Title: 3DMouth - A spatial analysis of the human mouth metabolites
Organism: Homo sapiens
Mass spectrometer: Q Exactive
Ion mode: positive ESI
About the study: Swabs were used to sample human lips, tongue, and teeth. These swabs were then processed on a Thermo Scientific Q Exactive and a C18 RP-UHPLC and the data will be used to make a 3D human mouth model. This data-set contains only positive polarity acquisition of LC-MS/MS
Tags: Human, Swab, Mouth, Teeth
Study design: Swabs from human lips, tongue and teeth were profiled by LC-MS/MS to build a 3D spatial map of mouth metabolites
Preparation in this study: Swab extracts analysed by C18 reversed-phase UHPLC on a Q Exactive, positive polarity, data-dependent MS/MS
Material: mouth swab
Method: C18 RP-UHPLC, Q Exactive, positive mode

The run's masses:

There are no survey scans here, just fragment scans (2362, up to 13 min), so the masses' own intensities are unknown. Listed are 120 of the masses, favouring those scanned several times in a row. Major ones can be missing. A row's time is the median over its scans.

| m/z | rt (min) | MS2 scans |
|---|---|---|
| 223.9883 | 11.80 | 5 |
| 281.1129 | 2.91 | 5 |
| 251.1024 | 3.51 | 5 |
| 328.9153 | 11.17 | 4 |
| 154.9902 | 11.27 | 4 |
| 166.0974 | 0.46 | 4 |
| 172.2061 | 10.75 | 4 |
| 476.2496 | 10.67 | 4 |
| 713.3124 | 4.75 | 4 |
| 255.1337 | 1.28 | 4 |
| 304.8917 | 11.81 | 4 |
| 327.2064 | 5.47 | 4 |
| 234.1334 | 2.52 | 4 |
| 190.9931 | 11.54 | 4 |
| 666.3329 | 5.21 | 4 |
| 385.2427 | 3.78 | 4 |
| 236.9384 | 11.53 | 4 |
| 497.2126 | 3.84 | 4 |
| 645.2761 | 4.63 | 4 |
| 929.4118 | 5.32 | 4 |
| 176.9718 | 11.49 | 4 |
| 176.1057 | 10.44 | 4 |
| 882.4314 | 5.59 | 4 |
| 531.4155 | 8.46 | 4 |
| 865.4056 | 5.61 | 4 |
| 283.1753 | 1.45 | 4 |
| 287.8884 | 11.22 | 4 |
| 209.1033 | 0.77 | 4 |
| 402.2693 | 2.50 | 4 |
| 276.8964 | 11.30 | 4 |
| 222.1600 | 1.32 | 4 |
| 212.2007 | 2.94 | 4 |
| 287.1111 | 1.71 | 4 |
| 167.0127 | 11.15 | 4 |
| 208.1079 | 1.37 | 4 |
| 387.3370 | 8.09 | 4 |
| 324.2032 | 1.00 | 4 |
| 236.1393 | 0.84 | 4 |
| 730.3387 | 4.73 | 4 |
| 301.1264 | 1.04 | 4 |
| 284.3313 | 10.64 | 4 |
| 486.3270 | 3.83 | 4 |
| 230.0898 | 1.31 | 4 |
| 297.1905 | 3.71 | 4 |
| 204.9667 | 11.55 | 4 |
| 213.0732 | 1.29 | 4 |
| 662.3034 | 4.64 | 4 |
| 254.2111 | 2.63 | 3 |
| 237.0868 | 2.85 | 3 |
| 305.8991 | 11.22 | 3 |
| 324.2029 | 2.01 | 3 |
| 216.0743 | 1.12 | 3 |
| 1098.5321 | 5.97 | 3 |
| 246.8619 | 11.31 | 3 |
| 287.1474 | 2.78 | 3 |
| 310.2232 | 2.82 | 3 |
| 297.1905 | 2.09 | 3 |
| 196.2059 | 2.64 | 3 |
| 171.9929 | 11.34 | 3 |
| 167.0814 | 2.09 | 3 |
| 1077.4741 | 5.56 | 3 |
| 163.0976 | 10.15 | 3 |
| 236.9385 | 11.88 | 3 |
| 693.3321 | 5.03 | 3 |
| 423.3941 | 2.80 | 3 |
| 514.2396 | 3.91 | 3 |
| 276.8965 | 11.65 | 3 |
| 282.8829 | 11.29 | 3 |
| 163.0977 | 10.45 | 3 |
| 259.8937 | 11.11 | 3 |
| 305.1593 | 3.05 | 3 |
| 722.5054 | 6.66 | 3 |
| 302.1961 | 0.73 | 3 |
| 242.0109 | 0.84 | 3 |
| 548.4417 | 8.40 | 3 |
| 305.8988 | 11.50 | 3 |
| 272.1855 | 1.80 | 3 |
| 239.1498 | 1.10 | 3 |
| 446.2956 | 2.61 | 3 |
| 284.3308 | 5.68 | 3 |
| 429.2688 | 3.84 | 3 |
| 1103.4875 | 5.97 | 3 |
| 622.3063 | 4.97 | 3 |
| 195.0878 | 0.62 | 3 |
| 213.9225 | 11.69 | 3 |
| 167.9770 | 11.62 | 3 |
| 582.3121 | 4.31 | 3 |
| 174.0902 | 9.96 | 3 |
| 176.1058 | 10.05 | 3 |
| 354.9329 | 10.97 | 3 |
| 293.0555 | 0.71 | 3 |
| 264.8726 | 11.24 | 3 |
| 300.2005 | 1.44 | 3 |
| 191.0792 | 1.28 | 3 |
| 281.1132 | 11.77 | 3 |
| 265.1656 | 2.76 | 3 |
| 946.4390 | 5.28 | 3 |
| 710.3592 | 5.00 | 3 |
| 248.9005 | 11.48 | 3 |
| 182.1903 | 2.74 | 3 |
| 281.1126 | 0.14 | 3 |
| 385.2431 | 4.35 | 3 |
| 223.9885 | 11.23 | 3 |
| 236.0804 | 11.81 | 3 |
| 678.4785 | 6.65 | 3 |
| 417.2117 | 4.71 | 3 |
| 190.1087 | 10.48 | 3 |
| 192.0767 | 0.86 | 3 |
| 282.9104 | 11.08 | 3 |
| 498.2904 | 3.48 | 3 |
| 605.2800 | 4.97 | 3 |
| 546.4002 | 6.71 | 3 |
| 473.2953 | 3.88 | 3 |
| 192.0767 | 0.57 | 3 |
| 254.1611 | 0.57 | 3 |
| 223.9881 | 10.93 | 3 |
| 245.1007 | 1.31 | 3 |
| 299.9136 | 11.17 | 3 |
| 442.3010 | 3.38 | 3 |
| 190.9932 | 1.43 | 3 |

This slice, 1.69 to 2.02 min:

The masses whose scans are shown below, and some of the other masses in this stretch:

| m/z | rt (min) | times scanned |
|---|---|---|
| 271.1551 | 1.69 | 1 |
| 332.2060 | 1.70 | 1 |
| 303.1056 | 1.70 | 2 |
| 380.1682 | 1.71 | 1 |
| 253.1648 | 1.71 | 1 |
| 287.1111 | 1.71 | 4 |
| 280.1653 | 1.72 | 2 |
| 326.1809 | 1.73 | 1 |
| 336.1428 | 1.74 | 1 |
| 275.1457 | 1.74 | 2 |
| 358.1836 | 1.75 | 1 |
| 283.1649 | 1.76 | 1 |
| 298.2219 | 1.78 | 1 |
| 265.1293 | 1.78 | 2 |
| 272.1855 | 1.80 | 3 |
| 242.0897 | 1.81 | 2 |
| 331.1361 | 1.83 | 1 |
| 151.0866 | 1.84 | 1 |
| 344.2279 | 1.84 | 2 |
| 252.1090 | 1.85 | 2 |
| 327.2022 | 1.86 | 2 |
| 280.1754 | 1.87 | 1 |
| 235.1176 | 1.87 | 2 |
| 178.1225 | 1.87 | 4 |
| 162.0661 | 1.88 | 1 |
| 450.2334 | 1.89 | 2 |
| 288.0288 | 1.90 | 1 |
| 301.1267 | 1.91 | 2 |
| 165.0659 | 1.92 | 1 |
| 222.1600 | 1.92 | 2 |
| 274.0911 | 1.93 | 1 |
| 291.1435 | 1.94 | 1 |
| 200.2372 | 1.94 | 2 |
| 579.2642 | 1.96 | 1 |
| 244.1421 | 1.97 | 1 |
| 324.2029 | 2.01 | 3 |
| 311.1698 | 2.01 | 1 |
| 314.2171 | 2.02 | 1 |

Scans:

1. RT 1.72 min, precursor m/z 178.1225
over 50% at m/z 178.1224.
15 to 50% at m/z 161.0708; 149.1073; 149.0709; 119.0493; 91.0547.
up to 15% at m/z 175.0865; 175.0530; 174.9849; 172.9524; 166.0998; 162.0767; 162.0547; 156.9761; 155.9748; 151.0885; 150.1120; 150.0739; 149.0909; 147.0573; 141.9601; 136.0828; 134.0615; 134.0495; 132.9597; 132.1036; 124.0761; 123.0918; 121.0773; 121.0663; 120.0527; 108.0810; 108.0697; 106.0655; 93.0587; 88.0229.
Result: Tentative composition C11H16NO+.

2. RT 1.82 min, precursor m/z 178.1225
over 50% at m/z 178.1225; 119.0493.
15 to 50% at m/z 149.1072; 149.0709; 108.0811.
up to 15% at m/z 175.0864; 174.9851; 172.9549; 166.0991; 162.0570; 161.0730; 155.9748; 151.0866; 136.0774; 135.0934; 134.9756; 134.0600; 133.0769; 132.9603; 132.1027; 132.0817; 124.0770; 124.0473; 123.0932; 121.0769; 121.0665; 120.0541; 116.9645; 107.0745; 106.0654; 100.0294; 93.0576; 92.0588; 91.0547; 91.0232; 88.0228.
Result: C11H16NO+; most likely C11H15NO as [M+H]+. No structure assigned. Estimated probability 0.88.
Peaks: 91.0547 C7H7+ (C4H9NO lost); 106.0654 C7H8N+ (C4H8O lost); 108.0811 C7H10N+ (C4H6O lost); 119.0493 C8H7O+ (C3H9N lost); 134.0600 C8H8NO+ (C3H8 lost); 136.0774 C8H10NO+ (C3H6 lost); 178.1225 C11H16NO+ precursor

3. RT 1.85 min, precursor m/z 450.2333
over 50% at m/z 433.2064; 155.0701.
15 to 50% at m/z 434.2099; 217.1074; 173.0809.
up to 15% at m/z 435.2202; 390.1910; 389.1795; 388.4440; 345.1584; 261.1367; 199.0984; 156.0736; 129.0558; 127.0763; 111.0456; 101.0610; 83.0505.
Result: Likely 1,4,7,14,17,20-hexaoxacyclohexacosane-8,13,21,26-tetrone, O=C1CCCCC(=O)OCCOCCOC(=O)CCCCC(=O)OCCOCCO1 (C20H32O10, [M+NH4]+). Estimated probability 0.74. Class: Carboxylic acids and derivatives.
Peaks: 83.0505 C5H7O+; 111.0456 C6H7O2+; 217.1074 C10H17O5+; 389.1795 C18H29O9+ (C2H7NO lost); 433.2064 C20H33O10+ (NH3 lost)
Structure candidates for C20H32O10 [M+NH4]+, most likely first: 0.74 1,4,7,14,17,20-hexaoxacyclohexacosane-8,13,21,26-tetrone, O=C1CCCCC(=O)OCCOCCOC(=O)CCCCC(=O)OCCOCCO1; 0.26 none of these

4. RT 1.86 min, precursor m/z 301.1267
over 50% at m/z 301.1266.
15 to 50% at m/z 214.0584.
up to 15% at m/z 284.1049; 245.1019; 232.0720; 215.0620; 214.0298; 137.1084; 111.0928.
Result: C13H18N4NaO3+; most likely C13H18N4O3 as [M+Na]+. No structure assigned. Another ion of the same compound would help confirm this. Estimated probability 0.76.
Peaks: 214.0584 C9H9N3NaO2+ (C4H9NO lost); 301.1266 C13H18N4NaO3+ precursor

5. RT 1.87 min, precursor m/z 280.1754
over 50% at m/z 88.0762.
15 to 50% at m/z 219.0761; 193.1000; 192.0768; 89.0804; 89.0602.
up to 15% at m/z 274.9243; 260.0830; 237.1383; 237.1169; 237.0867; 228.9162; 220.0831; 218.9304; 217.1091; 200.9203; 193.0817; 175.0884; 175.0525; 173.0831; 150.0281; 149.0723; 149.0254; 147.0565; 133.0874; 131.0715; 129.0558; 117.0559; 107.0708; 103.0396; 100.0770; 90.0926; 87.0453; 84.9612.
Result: Tentative composition C12H26NO6+. This scan alone may not settle the call. Estimated probability 0.74.
Peaks: 87.0453 C4H7O2+ (C8H19NO4 lost); 89.0602 C4H9O2+ (C8H17NO4 lost); 107.0708 C4H11O3+ (C8H15NO3 lost)

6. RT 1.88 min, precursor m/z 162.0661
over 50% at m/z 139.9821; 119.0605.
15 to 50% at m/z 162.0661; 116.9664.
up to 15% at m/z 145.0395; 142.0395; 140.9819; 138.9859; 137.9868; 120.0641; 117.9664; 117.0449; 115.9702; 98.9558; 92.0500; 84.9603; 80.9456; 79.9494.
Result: C8H8N3O+; most likely C8H7N3O as [M+H]+. No structure assigned. Much of the strong signal is not assigned to this ion.

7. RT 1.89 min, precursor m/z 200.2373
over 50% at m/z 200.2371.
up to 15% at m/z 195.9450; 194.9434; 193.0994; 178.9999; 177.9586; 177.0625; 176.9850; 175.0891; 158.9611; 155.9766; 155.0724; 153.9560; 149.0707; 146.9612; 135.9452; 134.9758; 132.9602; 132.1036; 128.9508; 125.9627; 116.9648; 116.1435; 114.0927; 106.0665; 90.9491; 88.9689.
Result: Tentative composition C13H30N+.

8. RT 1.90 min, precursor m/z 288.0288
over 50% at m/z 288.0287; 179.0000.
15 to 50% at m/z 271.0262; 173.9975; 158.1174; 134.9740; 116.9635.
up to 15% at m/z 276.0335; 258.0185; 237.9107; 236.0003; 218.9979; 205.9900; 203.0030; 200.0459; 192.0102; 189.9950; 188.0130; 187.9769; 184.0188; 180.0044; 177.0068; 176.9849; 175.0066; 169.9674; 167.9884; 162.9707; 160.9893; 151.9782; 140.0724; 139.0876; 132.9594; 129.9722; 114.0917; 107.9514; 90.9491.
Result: Likely iron adduct ion: FeC10H16O6+. Estimated probability 0.79.

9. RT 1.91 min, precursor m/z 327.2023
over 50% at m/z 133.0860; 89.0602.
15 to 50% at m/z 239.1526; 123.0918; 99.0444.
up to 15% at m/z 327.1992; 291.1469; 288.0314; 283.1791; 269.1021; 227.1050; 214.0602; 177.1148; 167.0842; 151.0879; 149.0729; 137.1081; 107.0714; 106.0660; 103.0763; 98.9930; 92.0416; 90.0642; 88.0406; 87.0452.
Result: Likely heptaethylene glycol, OCCOCCOCCOCCOCCOCCOCCO (C14H30O8, [M+H]+). Estimated probability 0.81. Class: Organooxygen compounds.
Peaks: 87.0452 C4H7O2+; 89.0602 C4H9O2+ (*CCOCCO); 99.0444 C5H7O2+; 103.0763 C5H11O2+; 167.0842 C13H11+; 283.1791 C12H27O7+ (C2H4O lost); 327.1992 C14H31O8+ precursor
Structure candidates for C14H30O8 [M+H]+, most likely first: 0.81 heptaethylene glycol, OCCOCCOCCOCCOCCOCCOCCO; 0.19 none of these

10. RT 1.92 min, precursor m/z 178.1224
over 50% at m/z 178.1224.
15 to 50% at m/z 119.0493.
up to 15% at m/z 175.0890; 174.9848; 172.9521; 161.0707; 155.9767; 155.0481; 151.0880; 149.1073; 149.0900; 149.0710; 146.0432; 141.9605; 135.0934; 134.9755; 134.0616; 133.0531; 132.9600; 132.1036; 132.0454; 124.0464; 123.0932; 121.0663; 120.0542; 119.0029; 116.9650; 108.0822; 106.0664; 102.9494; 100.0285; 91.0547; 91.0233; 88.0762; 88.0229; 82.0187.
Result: C11H16NO+; most likely C11H15NO as [M+H]+. No structure assigned. Estimated probability 0.86.
Peaks: 88.0762 C4H10NO+ (C7H6 lost); 91.0547 C7H7+ (C4H9NO lost); 108.0822 C7H10N+ (C4H6O lost); 119.0493 C8H7O+ (C3H9N lost); 134.0616 C8H8NO+ (C3H8 lost); 178.1224 C11H16NO+ precursor

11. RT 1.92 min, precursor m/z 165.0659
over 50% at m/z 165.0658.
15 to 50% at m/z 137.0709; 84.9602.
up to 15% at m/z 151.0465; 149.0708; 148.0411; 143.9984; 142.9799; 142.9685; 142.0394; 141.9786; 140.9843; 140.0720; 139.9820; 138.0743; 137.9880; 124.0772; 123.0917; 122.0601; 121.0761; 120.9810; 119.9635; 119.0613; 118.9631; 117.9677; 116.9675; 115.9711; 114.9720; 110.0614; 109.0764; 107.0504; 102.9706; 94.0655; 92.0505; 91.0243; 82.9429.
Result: Tentative composition C8H9N2O2+.

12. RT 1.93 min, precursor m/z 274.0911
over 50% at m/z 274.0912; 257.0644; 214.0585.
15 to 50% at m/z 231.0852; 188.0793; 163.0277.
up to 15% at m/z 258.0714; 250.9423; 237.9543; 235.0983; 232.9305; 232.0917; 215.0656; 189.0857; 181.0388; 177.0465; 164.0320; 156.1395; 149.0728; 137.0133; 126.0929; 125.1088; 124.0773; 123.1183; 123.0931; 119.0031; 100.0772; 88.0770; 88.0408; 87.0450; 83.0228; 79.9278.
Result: Tentative composition C10H13N5NaO3+. Estimated probability 0.59.
Peaks: 88.0770 C4H10NO+ (C6H3N4NaO2 lost); 125.1088 C7H13N2+ (C3N3NaO3 lost); 126.0929 C7H12NO+ (C3HN4NaO2 lost); 149.0728 C8H9N2O+ (C2H4N3NaO2 lost); 181.0388 C9H6N2NaO+ (CH7N3O2 lost); 214.0585 C9H9N3NaO2+ (CH4N2O lost); 231.0852 C9H12N4NaO2+ (HNCO lost); 257.0644 C10H10N4NaO3+ (NH3 lost); 274.0912 C10H13N5NaO3+ precursor

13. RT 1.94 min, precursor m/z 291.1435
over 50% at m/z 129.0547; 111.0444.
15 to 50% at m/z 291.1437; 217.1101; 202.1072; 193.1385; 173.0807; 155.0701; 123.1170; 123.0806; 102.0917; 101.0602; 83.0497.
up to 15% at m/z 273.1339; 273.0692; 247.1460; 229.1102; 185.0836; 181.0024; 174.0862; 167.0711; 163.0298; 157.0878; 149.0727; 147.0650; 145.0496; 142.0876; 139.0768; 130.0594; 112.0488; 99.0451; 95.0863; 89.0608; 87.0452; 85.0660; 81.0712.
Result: C13H23O7+; most likely C13H22O7 as [M+H]+. No structure assigned. Estimated probability 0.73.
Peaks: 81.0712 C6H9+; 83.0497 C5H7O+; 95.0863 C7H11+ (C6H12O7 lost); 101.0602 C5H9O2+ (C8H14O5 lost); 111.0444 C6H7O2+ (C7H16O5 lost); 123.0806 C8H11O+ (C5H12O6 lost); 123.1170 C9H15+ (C4H8O7 lost); 129.0547 C6H9O3+ (C7H14O4 lost); 139.0768 C8H11O2+ (C5H12O5 lost); 145.0496 C6H9O4+ (C7H14O3 lost); 147.0650 C6H11O4+ (C7H12O3 lost); 217.1101 C10H17O5+ (C3H6O2 lost); 229.1102 C11H17O5+ (C2H6O2 lost); 291.1437 C13H23O7+ precursor

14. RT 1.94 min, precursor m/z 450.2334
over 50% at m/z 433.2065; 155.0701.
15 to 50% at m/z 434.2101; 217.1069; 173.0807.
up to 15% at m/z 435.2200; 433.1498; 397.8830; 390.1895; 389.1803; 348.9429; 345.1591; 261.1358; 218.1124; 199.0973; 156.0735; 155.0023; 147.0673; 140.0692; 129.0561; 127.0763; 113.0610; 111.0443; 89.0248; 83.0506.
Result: Likely 1,4,7,14,17,20-hexaoxacyclohexacosane-8,13,21,26-tetrone, O=C1CCCCC(=O)OCCOCCOC(=O)CCCCC(=O)OCCOCCO1 (C20H32O10, [M+NH4]+). Estimated probability 0.74. Class: Carboxylic acids and derivatives.
Peaks: 83.0506 C5H7O+; 111.0443 C6H7O2+; 129.0561 C6H9O3+; 217.1069 C10H17O5+; 389.1803 C18H29O9+ (C2H7NO lost); 433.2065 C20H33O10+ (NH3 lost)
Structure candidates for C20H32O10 [M+NH4]+, most likely first: 0.74 1,4,7,14,17,20-hexaoxacyclohexacosane-8,13,21,26-tetrone, O=C1CCCCC(=O)OCCOCCOC(=O)CCCCC(=O)OCCOCCO1; 0.26 none of these

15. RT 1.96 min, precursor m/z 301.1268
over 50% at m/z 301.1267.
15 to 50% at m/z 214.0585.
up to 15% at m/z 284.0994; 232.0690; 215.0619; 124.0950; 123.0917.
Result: C13H18N4NaO3+; most likely C13H18N4O3 as [M+Na]+. No structure assigned. Another ion of the same compound would help confirm this. Estimated probability 0.79.
Peaks: 123.0917 C7H11N2+ (C6H7N2NaO3 lost); 214.0585 C9H9N3NaO2+ (C4H9NO lost); 301.1267 C13H18N4NaO3+ precursor

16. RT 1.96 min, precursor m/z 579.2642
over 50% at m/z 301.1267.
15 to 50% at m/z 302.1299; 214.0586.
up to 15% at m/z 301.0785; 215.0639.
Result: Appears at about the same time as scan 4, and the two masses fit one molecule, C13H18N4O3, as [M+Na]+ there and [2M+Na]+ here. So this ion is probably C26H36N8NaO6+.

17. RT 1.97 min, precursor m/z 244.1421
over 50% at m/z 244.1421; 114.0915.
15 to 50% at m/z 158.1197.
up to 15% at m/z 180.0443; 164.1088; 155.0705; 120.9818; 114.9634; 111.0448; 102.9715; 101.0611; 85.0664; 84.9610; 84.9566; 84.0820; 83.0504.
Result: C12H19N3NaO+; most likely C12H19N3O as [M+Na]+. No structure assigned. Another ion of the same compound would help confirm this. Estimated probability 0.90.
Peaks: 83.0504 C5H7O+ (C7H12N3Na lost); 114.0915 C6H12NO+ (C6H7N2Na lost); 244.1421 C12H19N3NaO+ precursor

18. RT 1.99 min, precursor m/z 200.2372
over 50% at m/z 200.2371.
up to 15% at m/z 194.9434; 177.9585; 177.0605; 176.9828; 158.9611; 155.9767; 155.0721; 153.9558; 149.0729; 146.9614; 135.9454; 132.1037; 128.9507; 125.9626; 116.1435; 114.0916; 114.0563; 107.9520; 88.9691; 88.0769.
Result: Tentative composition C13H30N+.

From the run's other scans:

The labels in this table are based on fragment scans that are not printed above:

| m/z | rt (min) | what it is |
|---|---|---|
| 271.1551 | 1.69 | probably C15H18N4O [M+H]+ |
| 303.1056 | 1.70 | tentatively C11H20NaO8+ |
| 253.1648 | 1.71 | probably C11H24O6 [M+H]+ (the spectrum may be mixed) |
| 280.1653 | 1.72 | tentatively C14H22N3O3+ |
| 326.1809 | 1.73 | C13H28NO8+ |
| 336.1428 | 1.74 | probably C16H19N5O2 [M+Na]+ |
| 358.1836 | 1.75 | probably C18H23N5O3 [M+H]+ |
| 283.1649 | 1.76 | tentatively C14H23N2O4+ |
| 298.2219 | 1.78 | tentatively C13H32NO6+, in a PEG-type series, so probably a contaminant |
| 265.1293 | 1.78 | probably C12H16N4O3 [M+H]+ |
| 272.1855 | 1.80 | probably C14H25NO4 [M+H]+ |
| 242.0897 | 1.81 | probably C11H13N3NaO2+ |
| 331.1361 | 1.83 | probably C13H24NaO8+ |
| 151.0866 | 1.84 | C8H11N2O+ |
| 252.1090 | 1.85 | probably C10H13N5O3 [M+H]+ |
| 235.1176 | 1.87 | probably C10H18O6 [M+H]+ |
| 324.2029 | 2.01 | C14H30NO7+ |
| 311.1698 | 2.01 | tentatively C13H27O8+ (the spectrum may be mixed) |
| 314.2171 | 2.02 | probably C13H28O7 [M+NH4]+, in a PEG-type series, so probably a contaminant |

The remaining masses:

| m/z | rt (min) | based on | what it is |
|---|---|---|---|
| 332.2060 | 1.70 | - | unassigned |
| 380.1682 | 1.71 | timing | probably [M+Na]+ of the molecule that gives 358.1836 (C18H23N5O3) |
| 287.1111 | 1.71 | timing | probably [M+Na]+ of the molecule that gives 265.1293 (C12H16N4O3) |
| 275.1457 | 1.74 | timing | probably [M+Na]+ of the molecule that gives 253.1648 (C11H24O6) |
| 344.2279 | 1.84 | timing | probably [M+NH4]+ of the molecule that gives 327.2022 (likely heptaethylene glycol), usually a lab contaminant |
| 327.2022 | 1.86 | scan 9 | likely heptaethylene glycol, C14H30O8 [M+H]+, usually a lab contaminant |
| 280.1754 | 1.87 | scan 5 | tentatively C12H26NO6+ |
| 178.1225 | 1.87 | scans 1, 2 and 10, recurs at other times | probably C11H15NO [M+H]+ (perhaps background, or a peak's tail) |
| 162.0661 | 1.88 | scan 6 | probably C8H7N3O [M+H]+ (the spectrum may be mixed) |
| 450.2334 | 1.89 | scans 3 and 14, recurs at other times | likely 1,4,7,14,17,20-hexaoxacyclohexacosane-8,13,21,26-tetrone, C20H32O10 [M+NH4]+, usually a lab contaminant (perhaps background, or a peak's tail) |
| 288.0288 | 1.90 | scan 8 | probably an iron adduct ion |
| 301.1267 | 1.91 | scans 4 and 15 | probably C13H18N4O3 [M+Na]+ |
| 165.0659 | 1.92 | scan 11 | tentatively C8H9N2O2+ |
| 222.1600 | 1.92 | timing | probably [M+H]+ of the molecule that gives 244.1421 (C12H19N3O) |
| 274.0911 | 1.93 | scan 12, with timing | probably [M+Na]+ of the molecule that gives 252.1090 (C10H13N5O3) |
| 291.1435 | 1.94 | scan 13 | probably C13H22O7 [M+H]+ |
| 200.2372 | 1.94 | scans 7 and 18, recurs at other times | tentatively C13H30N+ (perhaps background, or a peak's tail) |
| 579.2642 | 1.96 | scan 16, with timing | probably [2M+Na]+ of the molecule that gives 301.1267 (C13H18N4O3) |
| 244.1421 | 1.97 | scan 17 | probably C12H19N3O [M+Na]+ |

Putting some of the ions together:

- At 1.71 min, 2 masses probably come from one molecule, C11H24O6: 253.1648 [M+H]+ and 275.1457 [M+Na]+.
- At 1.75 min, 2 masses probably come from one molecule, C18H23N5O3: 358.1836 [M+H]+ and 380.1682 [M+Na]+.
- At 1.78 min, 2 masses probably come from one molecule, C12H16N4O3: 265.1293 [M+H]+ and 287.1111 [M+Na]+.
- At 1.85 min, 2 masses probably come from one molecule, C10H13N5O3: 252.1090 [M+H]+ and 274.0911 [M+Na]+.
- At 1.86 min, 2 masses probably come from one molecule, likely heptaethylene glycol (C14H30O8), usually a lab contaminant: 327.2022 [M+H]+ and 344.2279 [M+NH4]+.
- At 1.91 min, 2 masses probably come from one molecule, C13H18N4O3: 301.1267 [M+Na]+ and 579.2642 [2M+Na]+.
- At 1.97 min, 2 masses probably come from one molecule, C12H19N3O: 244.1421 [M+Na]+ and 222.1600 [M+H]+.